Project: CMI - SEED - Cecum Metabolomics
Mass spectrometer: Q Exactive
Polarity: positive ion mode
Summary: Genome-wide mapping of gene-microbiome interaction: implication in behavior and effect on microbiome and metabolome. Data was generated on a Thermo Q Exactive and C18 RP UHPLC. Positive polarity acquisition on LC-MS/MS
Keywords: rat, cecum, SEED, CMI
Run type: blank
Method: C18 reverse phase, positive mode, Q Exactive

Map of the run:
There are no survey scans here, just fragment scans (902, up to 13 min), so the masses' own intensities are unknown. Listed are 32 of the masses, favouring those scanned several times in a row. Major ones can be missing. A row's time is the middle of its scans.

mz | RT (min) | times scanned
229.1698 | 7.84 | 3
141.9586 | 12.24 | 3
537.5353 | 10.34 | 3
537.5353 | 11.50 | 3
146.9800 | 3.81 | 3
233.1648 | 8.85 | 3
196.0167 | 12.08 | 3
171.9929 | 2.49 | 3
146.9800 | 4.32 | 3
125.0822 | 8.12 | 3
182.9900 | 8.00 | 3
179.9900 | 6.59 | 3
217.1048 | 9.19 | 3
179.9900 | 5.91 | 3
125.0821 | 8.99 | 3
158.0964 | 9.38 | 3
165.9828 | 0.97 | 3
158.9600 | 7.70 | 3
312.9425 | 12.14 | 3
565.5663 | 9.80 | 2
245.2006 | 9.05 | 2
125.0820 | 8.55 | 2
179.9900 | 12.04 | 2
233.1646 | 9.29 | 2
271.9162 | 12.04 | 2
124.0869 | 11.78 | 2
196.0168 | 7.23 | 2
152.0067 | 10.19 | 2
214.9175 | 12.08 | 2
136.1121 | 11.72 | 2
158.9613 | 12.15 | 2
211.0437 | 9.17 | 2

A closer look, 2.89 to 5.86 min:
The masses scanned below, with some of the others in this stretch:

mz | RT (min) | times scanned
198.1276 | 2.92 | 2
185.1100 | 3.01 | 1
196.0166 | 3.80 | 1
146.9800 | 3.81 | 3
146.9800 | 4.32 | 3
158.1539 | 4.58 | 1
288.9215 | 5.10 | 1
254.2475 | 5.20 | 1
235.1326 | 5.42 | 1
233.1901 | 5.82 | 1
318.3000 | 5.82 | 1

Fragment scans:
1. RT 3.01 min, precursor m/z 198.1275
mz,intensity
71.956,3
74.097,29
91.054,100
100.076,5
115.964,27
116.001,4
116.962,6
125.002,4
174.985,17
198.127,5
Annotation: Ion formula C14H16N+; adduct and structure open. This scan alone may not settle the call.
Peak assignments:
- 198.127 C14H16N+ precursor
- 91.054 C7H7+

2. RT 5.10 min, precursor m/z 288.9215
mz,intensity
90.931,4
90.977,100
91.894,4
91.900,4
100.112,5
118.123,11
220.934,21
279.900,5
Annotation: Reads as inorganic or metal-containing ion.

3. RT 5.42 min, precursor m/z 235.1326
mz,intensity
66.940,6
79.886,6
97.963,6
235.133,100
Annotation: Ion formula probably C14H19O3+. This ion alone may not settle the call.

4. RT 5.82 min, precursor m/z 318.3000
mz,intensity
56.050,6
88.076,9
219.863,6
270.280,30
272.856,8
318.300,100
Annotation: Ion C18H40NO3+, likely [M+H]+ of C18H39NO3; structure open.
Peak assignments:
- 318.300 C18H40NO3+ precursor
- 270.280 C17H36NO+ (CH4O2 lost)
- 88.076 C4H10NO+
- 56.050 C3H6N+

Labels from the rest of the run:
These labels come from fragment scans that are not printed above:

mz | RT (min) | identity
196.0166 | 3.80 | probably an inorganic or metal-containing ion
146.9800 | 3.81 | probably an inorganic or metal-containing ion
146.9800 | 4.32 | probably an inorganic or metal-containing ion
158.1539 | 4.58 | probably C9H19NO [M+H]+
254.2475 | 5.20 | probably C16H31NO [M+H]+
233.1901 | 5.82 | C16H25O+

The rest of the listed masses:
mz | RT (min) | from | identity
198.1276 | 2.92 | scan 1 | probably C14H16N+
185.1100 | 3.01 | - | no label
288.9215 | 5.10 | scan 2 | probably an inorganic or metal-containing ion
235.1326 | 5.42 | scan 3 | tentatively C14H19O3+
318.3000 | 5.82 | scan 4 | probably C18H39NO3 [M+H]+